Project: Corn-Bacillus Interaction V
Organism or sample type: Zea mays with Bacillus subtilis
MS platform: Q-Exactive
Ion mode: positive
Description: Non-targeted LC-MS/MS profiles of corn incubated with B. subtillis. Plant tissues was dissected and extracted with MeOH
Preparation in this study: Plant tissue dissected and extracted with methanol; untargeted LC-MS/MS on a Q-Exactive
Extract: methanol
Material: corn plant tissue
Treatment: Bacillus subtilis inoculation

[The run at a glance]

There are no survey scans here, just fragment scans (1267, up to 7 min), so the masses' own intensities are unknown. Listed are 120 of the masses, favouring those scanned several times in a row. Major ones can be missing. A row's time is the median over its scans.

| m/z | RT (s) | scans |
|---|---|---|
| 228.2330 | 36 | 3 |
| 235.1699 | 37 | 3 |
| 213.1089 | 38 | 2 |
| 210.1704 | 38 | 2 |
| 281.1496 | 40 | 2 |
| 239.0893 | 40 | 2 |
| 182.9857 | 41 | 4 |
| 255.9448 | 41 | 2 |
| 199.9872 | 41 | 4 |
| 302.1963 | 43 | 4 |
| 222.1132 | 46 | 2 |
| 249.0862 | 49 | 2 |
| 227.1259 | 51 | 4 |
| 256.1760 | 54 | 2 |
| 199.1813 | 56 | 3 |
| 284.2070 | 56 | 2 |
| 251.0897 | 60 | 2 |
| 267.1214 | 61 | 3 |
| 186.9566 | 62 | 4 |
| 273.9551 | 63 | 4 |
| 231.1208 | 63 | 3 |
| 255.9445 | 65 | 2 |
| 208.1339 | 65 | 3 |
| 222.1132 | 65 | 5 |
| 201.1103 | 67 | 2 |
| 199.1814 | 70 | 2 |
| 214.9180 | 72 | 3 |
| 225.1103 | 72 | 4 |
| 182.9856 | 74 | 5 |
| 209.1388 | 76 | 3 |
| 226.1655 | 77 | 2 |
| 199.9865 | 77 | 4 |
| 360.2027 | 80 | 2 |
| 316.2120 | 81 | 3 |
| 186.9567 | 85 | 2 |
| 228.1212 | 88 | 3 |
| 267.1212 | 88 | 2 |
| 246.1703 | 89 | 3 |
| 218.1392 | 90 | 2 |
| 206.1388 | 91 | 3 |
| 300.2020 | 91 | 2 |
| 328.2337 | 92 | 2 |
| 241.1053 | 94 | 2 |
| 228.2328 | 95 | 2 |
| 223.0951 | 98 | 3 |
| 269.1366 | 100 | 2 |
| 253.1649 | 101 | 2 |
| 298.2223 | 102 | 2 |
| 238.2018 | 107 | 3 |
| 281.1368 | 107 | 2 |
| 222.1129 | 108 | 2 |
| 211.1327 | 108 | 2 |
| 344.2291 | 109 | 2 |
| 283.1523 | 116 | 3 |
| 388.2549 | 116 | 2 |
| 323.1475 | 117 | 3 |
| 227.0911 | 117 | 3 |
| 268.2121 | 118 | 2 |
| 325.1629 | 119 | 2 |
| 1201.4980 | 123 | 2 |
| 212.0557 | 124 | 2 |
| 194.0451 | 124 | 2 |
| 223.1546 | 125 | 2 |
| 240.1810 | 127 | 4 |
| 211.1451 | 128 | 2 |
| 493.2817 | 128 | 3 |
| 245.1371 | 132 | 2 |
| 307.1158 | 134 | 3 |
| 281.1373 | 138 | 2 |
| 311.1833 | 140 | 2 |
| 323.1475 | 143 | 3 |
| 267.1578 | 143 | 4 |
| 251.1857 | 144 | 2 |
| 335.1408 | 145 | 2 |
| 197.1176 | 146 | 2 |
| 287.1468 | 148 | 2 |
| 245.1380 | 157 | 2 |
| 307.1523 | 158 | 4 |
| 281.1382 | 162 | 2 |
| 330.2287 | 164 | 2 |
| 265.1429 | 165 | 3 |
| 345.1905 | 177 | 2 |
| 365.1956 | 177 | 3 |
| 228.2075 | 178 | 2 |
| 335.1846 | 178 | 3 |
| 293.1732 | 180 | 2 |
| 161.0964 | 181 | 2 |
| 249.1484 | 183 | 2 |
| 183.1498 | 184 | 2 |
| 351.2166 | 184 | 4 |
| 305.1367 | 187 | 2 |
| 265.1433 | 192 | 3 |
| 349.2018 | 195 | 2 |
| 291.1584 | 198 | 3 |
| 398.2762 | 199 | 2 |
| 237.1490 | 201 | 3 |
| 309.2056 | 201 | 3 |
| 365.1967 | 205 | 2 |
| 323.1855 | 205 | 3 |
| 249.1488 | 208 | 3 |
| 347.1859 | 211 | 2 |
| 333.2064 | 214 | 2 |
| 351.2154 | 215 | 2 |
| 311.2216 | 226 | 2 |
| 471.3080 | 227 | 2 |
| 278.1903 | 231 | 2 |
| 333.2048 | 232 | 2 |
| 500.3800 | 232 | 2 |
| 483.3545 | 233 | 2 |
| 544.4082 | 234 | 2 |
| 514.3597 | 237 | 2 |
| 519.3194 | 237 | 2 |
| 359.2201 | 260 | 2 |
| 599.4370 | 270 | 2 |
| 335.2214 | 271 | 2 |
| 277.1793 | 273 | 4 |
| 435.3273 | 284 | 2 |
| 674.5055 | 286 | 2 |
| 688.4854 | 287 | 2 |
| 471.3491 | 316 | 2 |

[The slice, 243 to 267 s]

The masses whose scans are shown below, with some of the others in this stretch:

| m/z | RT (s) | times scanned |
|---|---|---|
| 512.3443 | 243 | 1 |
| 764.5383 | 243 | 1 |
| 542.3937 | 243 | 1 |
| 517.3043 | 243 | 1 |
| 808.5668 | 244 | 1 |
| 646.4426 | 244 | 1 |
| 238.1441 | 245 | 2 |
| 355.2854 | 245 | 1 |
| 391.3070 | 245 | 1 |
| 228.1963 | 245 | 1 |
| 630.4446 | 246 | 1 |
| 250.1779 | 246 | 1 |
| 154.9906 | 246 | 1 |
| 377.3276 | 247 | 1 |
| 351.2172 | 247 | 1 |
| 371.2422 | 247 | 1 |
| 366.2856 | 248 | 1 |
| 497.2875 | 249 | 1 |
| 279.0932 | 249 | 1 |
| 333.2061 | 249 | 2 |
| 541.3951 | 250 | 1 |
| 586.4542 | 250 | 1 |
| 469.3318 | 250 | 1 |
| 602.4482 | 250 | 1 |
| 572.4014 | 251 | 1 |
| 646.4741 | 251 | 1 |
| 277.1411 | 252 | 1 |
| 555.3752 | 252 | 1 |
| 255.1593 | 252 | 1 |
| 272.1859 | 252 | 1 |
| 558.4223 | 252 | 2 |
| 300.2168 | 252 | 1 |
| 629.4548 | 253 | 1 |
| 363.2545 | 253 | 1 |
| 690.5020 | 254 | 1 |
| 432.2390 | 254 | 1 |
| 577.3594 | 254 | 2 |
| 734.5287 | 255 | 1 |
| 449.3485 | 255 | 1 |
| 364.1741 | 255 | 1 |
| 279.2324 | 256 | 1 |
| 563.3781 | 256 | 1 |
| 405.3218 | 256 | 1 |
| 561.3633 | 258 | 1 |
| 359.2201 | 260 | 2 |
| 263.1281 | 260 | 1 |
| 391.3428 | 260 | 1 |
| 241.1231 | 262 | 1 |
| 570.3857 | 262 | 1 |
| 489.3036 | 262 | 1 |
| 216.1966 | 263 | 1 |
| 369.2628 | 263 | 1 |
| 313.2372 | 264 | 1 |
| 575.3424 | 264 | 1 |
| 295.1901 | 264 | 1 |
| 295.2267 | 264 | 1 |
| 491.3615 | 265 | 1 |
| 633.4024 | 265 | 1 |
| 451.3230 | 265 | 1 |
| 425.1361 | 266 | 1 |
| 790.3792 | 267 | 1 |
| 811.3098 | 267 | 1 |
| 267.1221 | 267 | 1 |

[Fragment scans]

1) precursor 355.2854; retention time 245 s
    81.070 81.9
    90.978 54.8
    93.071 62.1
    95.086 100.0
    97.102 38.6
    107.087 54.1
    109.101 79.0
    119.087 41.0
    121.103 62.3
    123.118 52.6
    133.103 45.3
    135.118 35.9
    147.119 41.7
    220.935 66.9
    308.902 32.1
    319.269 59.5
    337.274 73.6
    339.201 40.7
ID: Ion formula C21H39O4+; adduct and structure open.

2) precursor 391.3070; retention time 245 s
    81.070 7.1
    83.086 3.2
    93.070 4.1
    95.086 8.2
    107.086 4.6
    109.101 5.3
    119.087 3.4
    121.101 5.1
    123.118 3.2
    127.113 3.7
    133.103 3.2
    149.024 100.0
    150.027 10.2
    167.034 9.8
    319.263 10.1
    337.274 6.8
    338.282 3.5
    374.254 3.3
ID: By mass alone: 121.101 C9H13+, 109.101 C8H13+, 95.086 C7H11+, 81.070 C6H9+. Formula: undetermined. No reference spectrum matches.

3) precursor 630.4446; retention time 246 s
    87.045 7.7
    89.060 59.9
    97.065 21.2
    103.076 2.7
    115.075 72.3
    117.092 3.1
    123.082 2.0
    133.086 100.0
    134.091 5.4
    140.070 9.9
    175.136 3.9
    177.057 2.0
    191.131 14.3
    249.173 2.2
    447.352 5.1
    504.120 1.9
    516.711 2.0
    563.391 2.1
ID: By mass alone: 133.086 C6H13O3+, 115.075 C6H11O2+, 97.065 C6H9O+, 89.060 C4H9O2+. Formula: undetermined. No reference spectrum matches.

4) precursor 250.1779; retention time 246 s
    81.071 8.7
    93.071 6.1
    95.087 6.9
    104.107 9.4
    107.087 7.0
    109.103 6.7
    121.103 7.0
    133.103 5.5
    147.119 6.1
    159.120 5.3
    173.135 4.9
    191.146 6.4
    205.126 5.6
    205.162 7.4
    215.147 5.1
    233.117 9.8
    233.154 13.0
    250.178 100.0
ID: Ion formula C13H25NNaO2+; adduct and structure open. This ion alone may not settle the call.

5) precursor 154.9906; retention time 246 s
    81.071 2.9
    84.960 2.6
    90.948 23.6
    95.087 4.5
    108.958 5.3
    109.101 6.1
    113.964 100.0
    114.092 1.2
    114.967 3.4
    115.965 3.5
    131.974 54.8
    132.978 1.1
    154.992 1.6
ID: Reads as iron adduct ion (FeC4H7N2O+).

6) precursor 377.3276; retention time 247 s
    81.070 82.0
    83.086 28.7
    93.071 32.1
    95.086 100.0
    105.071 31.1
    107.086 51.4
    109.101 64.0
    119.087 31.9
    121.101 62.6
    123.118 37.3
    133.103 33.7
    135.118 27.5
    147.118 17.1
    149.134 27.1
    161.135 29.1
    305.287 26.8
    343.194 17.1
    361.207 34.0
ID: By mass alone: 121.101 C9H13+, 109.101 C8H13+, 107.086 C8H11+, 95.086 C7H11+, 83.086 C6H11+, 81.070 C6H9+. Formula candidates: C21H45O5+, score 0.36. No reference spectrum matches.

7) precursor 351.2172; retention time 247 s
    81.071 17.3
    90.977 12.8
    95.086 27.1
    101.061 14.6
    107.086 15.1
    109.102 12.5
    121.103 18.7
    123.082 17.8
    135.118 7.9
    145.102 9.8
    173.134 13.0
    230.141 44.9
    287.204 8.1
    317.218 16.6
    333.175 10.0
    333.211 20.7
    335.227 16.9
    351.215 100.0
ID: Ion formula C20H31O5+; adduct and structure open.

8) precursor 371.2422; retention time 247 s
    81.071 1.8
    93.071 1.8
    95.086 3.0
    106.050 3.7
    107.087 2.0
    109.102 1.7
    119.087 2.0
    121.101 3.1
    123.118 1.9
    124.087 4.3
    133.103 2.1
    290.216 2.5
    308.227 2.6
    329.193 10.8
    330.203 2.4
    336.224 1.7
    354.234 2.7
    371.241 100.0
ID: Best ion formula, uncertain: C18H36NaO6+. This ion alone may not settle the call.
Fragment ions: 81.071: C6H9+; 93.071: C7H9+; 95.086: C7H11+; 109.102: C8H13+; 121.101: C9H13+; 329.193: C15H30NaO6+ (C3H6 lost); 371.241: precursor

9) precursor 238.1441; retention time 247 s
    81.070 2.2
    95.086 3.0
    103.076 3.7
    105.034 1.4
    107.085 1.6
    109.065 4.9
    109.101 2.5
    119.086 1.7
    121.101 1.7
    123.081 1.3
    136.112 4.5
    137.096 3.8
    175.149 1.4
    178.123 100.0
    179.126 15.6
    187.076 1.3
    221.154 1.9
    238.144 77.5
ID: Ion C13H20NO3+, likely [M+H]+ of C13H19NO3; structure open.
Fragment ions: 109.065: C7H9O+ (C6H11NO2 lost); 136.112: C9H14N+ (C4H6O3 lost); 178.123: C11H16NO+ (C2H4O2 lost); 238.144: precursor

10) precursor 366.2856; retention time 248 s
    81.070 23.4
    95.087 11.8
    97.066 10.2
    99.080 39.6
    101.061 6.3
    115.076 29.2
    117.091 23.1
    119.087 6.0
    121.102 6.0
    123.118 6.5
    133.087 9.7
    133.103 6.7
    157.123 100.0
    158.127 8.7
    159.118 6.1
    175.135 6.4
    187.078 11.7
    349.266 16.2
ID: Ion C18H40NO6+, likely [M+NH4]+ of C18H36O6; structure open.
Candidates for C18H36O6 [M+NH4]+, with the chance of each: CC1COC(C)COC(C)COC(C)COC(C)COC(C)CO1 7%; 1,5,9,13,17,21-hexaoxacyclotetracosane, C1COCCCOCCCOCCCOCCCOCCCOC1 4%; C=CCOCC(C)OCC(C)OCC(C)OCC(C)OCC(C)O 4%; other 85%
Fragment ions: 81.070: C6H9+; 95.087: C7H11+; 97.066: C6H9O+; 99.080: C6H11O+; 101.061: C5H9O2+; 115.076: C6H11O2+; 117.091: C6H13O2+; 121.102: C9H13+; 157.123: C9H17O2+

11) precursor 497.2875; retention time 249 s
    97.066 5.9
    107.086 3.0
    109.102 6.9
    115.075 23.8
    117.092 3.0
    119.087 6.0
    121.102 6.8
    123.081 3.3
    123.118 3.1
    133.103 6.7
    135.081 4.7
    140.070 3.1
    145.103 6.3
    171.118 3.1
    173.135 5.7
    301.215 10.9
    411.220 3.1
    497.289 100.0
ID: Best ion formula, uncertain: C28H42NaO6+.

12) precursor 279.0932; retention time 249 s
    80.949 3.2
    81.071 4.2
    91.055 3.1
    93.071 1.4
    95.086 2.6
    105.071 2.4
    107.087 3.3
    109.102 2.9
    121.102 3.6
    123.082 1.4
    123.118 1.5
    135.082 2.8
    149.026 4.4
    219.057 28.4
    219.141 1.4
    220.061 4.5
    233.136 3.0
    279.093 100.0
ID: Ion formula C18H16OP+; adduct and structure open. This scan alone may not settle the call.

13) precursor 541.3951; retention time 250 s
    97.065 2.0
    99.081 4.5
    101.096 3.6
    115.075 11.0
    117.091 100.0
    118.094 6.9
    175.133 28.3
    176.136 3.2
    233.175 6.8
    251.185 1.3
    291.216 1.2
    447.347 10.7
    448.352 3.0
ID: [M+H]+ of C27H56O10; best candidate, uncertain: PPG (9), CC(O)COC(C)COC(C)COC(C)COC(C)COC(C)COC(C)COC(C)COC(C)CO. Class: Organooxygen compounds.
Candidates for C27H56O10 [M+H]+, with the chance of each: PPG (9), CC(O)COC(C)COC(C)COC(C)COC(C)COC(C)COC(C)COC(C)COC(C)CO 67%; other 33%
Fragment ions: 99.081: C6H11O+; 115.075: C6H11O2+; 117.091: C6H13O2+; 175.133: C9H19O3+; 233.175: C12H25O4+

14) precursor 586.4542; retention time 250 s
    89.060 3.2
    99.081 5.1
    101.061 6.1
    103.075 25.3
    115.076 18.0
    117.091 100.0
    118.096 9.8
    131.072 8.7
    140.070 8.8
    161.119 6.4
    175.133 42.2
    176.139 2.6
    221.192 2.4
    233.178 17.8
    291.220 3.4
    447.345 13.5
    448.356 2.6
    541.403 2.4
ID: Ion C29H64NO10+, likely [M+NH4]+ of C29H60O10; structure open. Class: Organooxygen compounds.
Candidates for C29H60O10 [M+NH4]+, with the chance of each: CCOCC(C)OCC(C)OCC(C)OCC(C)OCC(C)OCC(C)OCC(C)OCC(C)OCC(C)O 35%; CCOC(C)COC(C)COC(C)COC(C)COC(C)COC(C)COC(C)COC(C)COC(C)CO 27%; other 38%
Fragment ions: 99.081: C6H11O+; 101.061: C5H9O2+; 103.075: C5H11O2+; 115.076: C6H11O2+; 117.091: C6H13O2+; 175.133: C9H19O3+; 233.178: C15H23NO+•

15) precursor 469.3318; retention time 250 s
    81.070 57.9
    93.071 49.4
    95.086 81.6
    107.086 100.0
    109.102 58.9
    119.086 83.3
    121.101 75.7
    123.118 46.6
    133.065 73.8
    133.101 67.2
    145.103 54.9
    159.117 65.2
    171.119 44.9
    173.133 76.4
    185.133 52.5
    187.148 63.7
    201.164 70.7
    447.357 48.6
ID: Ion C30H45O4+, likely [M+H]+ of C30H44O4; structure open. Class: Prenol lipids.
Candidates for C30H44O4 [M+H]+, with the chance of each: CC1(C(=O)O)CCC2(C)CCC3(C)C(=C2C1)CC(=O)C1C2(C)CCC(=O)C(C)(C)C2CCC13C 8%; CC1(C)CCC23CCC4(C)C(CCC5C6(C)CC(=O)C(=O)C(C)(C)C6CCC54C)C2C1OC3=O 3%; other 89%
Fragment ions: 81.070: C6H9+; 93.071: C7H9+; 95.086: C7H11+; 107.086: C8H11+; 119.086: C9H11+; 121.101: C9H13+; 133.065: C9H9O+; 133.101: C10H13+; 159.117: C12H15+; 173.133: C13H17+; 185.133: C14H17+; 187.148: C14H19+; 201.164: C15H21+

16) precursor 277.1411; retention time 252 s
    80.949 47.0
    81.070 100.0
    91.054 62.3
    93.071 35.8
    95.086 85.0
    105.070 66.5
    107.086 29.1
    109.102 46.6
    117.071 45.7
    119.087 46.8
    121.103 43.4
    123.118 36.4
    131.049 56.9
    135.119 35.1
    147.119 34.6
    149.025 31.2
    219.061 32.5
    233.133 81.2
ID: By mass alone: 105.070 C8H9+, 95.086 C7H11+, 91.054 C7H7+, 81.070 C6H9+. Formula: undetermined. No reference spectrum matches.

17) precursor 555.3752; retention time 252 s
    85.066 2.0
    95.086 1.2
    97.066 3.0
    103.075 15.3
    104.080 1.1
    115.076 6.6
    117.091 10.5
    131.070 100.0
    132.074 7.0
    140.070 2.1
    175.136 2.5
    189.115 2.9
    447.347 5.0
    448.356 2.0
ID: Ion C27H55O11+, likely [M+H]+ of C27H54O11; structure open.
Candidates for C27H54O11 [M+H]+, with the chance of each: CC(O)COC(C)COC(C)COC(C)COC(C)COC(C)COC(C)COC(C)COC(C)C(=O)O (in silico) 14%; CC(O)COC(C)COC(C)COC(C)C(=O)OC(C)COC(C)COC(C)COC(C)COC(C)CO 8%; CC(O)COC(C)COC(C)COC(C)COC(C)COC(C)COC(C)COC(C)COCCC(=O)O 7%; other 71%
Fragment ions: 103.075: C5H11O2+; 115.076: C6H11O2+; 117.091: C6H13O2+; 131.070: C6H11O3+

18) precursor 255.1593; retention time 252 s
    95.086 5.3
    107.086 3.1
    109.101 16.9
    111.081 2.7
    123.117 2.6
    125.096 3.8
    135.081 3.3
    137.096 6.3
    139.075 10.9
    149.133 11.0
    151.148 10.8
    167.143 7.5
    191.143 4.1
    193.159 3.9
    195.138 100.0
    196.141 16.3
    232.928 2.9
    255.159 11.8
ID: Ion C14H23O4+, likely [M+H]+ of C14H22O4; structure open.
Fragment ions: 95.086: C7H11+ (C7H12O4 lost); 109.101: C8H13+ (C6H10O4 lost); 137.096: C9H13O+ (C5H10O3 lost); 139.075: C8H11O2+ (C6H12O2 lost); 149.133: C11H17+ (C3H6O4 lost); 151.148: C11H19+ (C3H4O4 lost); 167.143: C11H19O+ (C3H4O3 lost); 191.143: C13H19O+ (CH2O2 + H2O lost); 195.138: C12H19O2+ (C2H4O2 lost); 255.159: precursor

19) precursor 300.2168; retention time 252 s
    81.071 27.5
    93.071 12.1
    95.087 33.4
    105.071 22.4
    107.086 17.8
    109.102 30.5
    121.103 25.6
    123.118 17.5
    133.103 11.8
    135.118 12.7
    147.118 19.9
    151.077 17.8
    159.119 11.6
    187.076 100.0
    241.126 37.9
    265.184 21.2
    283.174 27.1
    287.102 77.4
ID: Best ion formula, uncertain: C16H30NO4+. Much of the strong signal is not assigned to this ion.

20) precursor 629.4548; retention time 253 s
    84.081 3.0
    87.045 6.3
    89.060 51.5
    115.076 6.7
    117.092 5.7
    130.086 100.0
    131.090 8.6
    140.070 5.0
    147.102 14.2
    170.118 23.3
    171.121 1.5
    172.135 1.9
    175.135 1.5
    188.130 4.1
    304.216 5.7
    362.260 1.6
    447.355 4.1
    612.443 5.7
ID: Best ion formula, uncertain: C37H61N2O6+.
Fragment ions: 87.045: C4H7O2+; 115.076: C6H11O2+; 130.086: C6H12NO2+; 140.070: C7H10NO2+; 147.102: C7H15O3+; 170.118: C9H16NO2+

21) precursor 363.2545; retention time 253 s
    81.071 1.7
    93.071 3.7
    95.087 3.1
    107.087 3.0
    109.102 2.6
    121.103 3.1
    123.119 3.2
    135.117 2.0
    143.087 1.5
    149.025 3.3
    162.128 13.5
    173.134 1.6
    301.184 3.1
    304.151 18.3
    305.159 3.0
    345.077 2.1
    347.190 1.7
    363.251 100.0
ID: Best ion formula, uncertain: C22H35O4+. This scan alone may not settle the call.

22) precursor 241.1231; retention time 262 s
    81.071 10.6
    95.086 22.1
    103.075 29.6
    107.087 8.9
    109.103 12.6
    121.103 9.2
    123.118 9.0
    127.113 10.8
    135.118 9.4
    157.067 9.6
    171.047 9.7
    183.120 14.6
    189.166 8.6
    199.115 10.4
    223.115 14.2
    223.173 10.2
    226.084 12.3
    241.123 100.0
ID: Ion formula C16H17O2+; adduct and structure open. This scan alone may not settle the call.

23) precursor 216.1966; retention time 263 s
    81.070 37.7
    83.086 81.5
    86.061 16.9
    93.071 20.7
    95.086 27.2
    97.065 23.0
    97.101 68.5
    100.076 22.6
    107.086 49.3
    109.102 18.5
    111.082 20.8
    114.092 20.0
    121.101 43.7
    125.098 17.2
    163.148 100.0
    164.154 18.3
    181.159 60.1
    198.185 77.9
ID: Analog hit: 3-hydroxylauric acid | CCCCCCCCCC(O)CC(=O)O | [M+H]+ | delta -0.9840 | +HN -O. That gives C12H25NO2 ([M+H]+). Suggests O replaced by NH (such as acid to amide). The link is tentative.
Fragment ions: 81.070: C6H9+; 83.086: C6H11+ (C6H15NO2 lost); 86.061: C4H8NO+ (C8H18O lost); 93.071: C7H9+; 95.086: C7H11+; 97.065: C6H9O+; 97.101: C7H13+ (C5H13NO2 lost); 100.076: C5H10NO+ (C7H16O lost); 107.086: C8H11+; 121.101: C9H13+; 163.148: C12H19+ (2 H2O + NH3 lost); 181.159: C12H21O+ (H2O + NH3 lost); 198.185: C12H24NO+ (H2O lost)

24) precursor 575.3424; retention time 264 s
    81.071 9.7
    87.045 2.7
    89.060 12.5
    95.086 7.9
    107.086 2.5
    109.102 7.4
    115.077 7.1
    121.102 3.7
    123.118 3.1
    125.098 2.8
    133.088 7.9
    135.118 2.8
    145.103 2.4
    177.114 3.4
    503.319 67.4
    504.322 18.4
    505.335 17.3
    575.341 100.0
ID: By mass alone: 95.086 C7H11+, 89.060 C4H9O2+. Formula: undetermined. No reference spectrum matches.

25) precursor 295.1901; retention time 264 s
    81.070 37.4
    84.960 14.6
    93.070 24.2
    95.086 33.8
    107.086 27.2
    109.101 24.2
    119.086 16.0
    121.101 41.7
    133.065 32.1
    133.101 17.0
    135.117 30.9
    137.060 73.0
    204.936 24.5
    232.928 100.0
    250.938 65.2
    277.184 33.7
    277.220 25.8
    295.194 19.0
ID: Best ion formula, uncertain: C17H27O4+.
Fragment ions: 81.070: C6H9+; 93.070: C7H9+; 95.086: C7H11+; 107.086: C8H11+ (C9H16O4 lost); 109.101: C8H13+ (C9H14O4 lost); 119.086: C9H11+ (C8H16O4 lost); 121.101: C9H13+ (C8H14O4 lost); 133.065: C9H9O+ (C8H18O3 lost); 133.101: C10H13+ (C7H14O4 lost); 135.117: C10H15+ (C7H12O4 lost); 137.060: C8H9O2+ (C9H18O2 lost)

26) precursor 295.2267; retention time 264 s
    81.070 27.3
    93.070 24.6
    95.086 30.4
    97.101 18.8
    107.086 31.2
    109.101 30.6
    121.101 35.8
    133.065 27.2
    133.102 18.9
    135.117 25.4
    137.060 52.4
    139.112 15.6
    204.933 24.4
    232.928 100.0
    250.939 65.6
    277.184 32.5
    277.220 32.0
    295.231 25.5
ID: Best ion formula, uncertain: C18H31O3+.

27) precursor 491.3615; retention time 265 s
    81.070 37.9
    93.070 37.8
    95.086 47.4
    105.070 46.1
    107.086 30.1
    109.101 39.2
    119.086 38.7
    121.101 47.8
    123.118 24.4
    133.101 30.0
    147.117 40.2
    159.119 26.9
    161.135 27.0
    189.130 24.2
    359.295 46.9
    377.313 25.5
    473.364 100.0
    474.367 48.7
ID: By mass alone: 147.117 C11H15+, 133.101 C10H13+, 121.101 C9H13+, 119.086 C9H11+, 109.101 C8H13+, 107.086 C8H11+, 105.070 C8H9+, 95.086 C7H11+, 93.070 C7H9+, 81.070 C6H9+. Formula: undetermined. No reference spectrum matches.

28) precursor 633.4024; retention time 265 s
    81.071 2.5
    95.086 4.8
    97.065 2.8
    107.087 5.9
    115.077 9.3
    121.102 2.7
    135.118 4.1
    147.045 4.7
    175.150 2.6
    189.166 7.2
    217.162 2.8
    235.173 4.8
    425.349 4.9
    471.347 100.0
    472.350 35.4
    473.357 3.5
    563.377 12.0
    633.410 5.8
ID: Best ion formula, uncertain: C36H57O9+.
Fragment ions: 95.086: C7H11+; 471.347: C30H47O4+ (C6H10O5 lost)

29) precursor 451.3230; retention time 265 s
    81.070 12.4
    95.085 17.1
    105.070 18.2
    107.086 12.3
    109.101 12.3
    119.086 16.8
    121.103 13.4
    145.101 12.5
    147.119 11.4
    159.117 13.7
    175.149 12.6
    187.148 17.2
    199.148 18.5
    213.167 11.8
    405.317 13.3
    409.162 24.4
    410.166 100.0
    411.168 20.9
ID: Best ion formula, uncertain: C30H43O3+.

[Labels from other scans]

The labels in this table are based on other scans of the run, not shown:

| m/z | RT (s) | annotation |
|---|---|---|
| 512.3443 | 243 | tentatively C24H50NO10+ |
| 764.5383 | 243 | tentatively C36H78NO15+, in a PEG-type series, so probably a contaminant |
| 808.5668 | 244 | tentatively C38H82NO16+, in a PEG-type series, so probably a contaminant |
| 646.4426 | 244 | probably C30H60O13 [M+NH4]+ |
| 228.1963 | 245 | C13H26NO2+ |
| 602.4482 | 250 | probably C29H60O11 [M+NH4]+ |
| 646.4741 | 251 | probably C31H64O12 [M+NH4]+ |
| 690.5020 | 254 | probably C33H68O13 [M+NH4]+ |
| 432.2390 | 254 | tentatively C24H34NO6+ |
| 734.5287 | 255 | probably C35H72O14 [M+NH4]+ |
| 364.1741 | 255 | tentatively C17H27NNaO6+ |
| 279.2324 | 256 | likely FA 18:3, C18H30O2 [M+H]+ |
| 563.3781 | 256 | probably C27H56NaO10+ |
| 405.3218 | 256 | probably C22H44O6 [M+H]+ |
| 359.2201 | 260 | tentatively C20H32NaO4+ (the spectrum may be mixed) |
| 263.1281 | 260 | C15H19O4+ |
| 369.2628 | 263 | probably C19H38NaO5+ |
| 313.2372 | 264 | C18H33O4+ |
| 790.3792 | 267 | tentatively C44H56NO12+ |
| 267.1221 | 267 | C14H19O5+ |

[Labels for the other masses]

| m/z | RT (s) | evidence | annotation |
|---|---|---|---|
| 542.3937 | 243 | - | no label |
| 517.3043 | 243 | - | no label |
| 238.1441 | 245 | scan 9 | probably C13H19NO3 [M+H]+ |
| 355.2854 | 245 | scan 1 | probably C21H39O4+ |
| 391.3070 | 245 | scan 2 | no label |
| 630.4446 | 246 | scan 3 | no label |
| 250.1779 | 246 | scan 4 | probably C13H25NNaO2+ |
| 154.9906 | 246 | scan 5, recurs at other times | probably an iron adduct ion (perhaps background, or a peak's tail) |
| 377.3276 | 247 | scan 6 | no label |
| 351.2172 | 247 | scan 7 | probably C20H31O5+ |
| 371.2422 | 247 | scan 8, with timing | probably [M+Na]+ of the molecule that gives 366.2856 (C18H36O6) |
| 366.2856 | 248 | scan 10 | probably C18H36O6 [M+NH4]+ |
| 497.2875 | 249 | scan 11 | tentatively C28H42NaO6+ |
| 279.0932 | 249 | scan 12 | probably C18H16OP+ |
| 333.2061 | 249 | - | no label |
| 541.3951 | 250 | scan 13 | tentatively PPG (9), C27H56O10 [M+H]+, usually a lab contaminant |
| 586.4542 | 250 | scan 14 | probably C29H60O10 [M+NH4]+ |
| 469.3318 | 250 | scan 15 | probably C30H44O4 [M+H]+ |
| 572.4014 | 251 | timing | probably [M+NH4]+ of the molecule that gives 555.3752 (C27H54O11) |
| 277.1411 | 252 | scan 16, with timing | probably [M+Na]+ of the molecule that gives 255.1593 (C14H22O4) |
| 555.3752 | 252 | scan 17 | probably C27H54O11 [M+H]+ |
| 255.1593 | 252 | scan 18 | probably C14H22O4 [M+H]+ |
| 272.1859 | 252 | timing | probably [M+NH4]+ of the molecule that gives 255.1593 (C14H22O4) |
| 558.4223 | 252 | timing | probably [M+NH4]+ of the molecule that gives 541.3951 (tentatively PPG (9)), usually a lab contaminant |
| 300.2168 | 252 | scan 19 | tentatively C16H30NO4+ (the spectrum may be mixed) |
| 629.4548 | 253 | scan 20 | tentatively C37H61N2O6+ |
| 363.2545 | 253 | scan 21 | tentatively C22H35O4+ |
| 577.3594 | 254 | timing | probably [M+Na]+ of the molecule that gives 555.3752 (C27H54O11) |
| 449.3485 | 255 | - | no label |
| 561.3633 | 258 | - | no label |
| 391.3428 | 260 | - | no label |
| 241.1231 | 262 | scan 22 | probably C16H17O2+ |
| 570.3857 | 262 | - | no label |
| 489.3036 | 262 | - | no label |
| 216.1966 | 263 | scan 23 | probably C12H25NO2 [M+H]+ |
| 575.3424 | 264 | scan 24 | no label |
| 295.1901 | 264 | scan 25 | tentatively C17H27O4+ |
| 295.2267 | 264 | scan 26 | tentatively C18H31O3+ |
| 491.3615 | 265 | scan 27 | no label |
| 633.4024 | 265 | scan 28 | tentatively C36H57O9+ |
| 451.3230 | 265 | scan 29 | tentatively C30H43O3+ |
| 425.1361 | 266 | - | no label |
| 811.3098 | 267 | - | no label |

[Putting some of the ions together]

- At 248 s, 2 masses probably come from one molecule, C18H36O6: 366.2856 [M+NH4]+ and 371.2422 [M+Na]+.
- At 250 s, 2 masses probably come from one molecule, tentatively PPG (9) (C27H56O10), usually a lab contaminant: 541.3951 [M+H]+ and 558.4223 [M+NH4]+.
- At 252 s, 3 masses probably come from one molecule, C27H54O11: 555.3752 [M+H]+, 577.3594 [M+Na]+ and 572.4014 [M+NH4]+.
- At 252 s, 3 masses probably come from one molecule, C14H22O4: 255.1593 [M+H]+, 277.1411 [M+Na]+ and 272.1859 [M+NH4]+.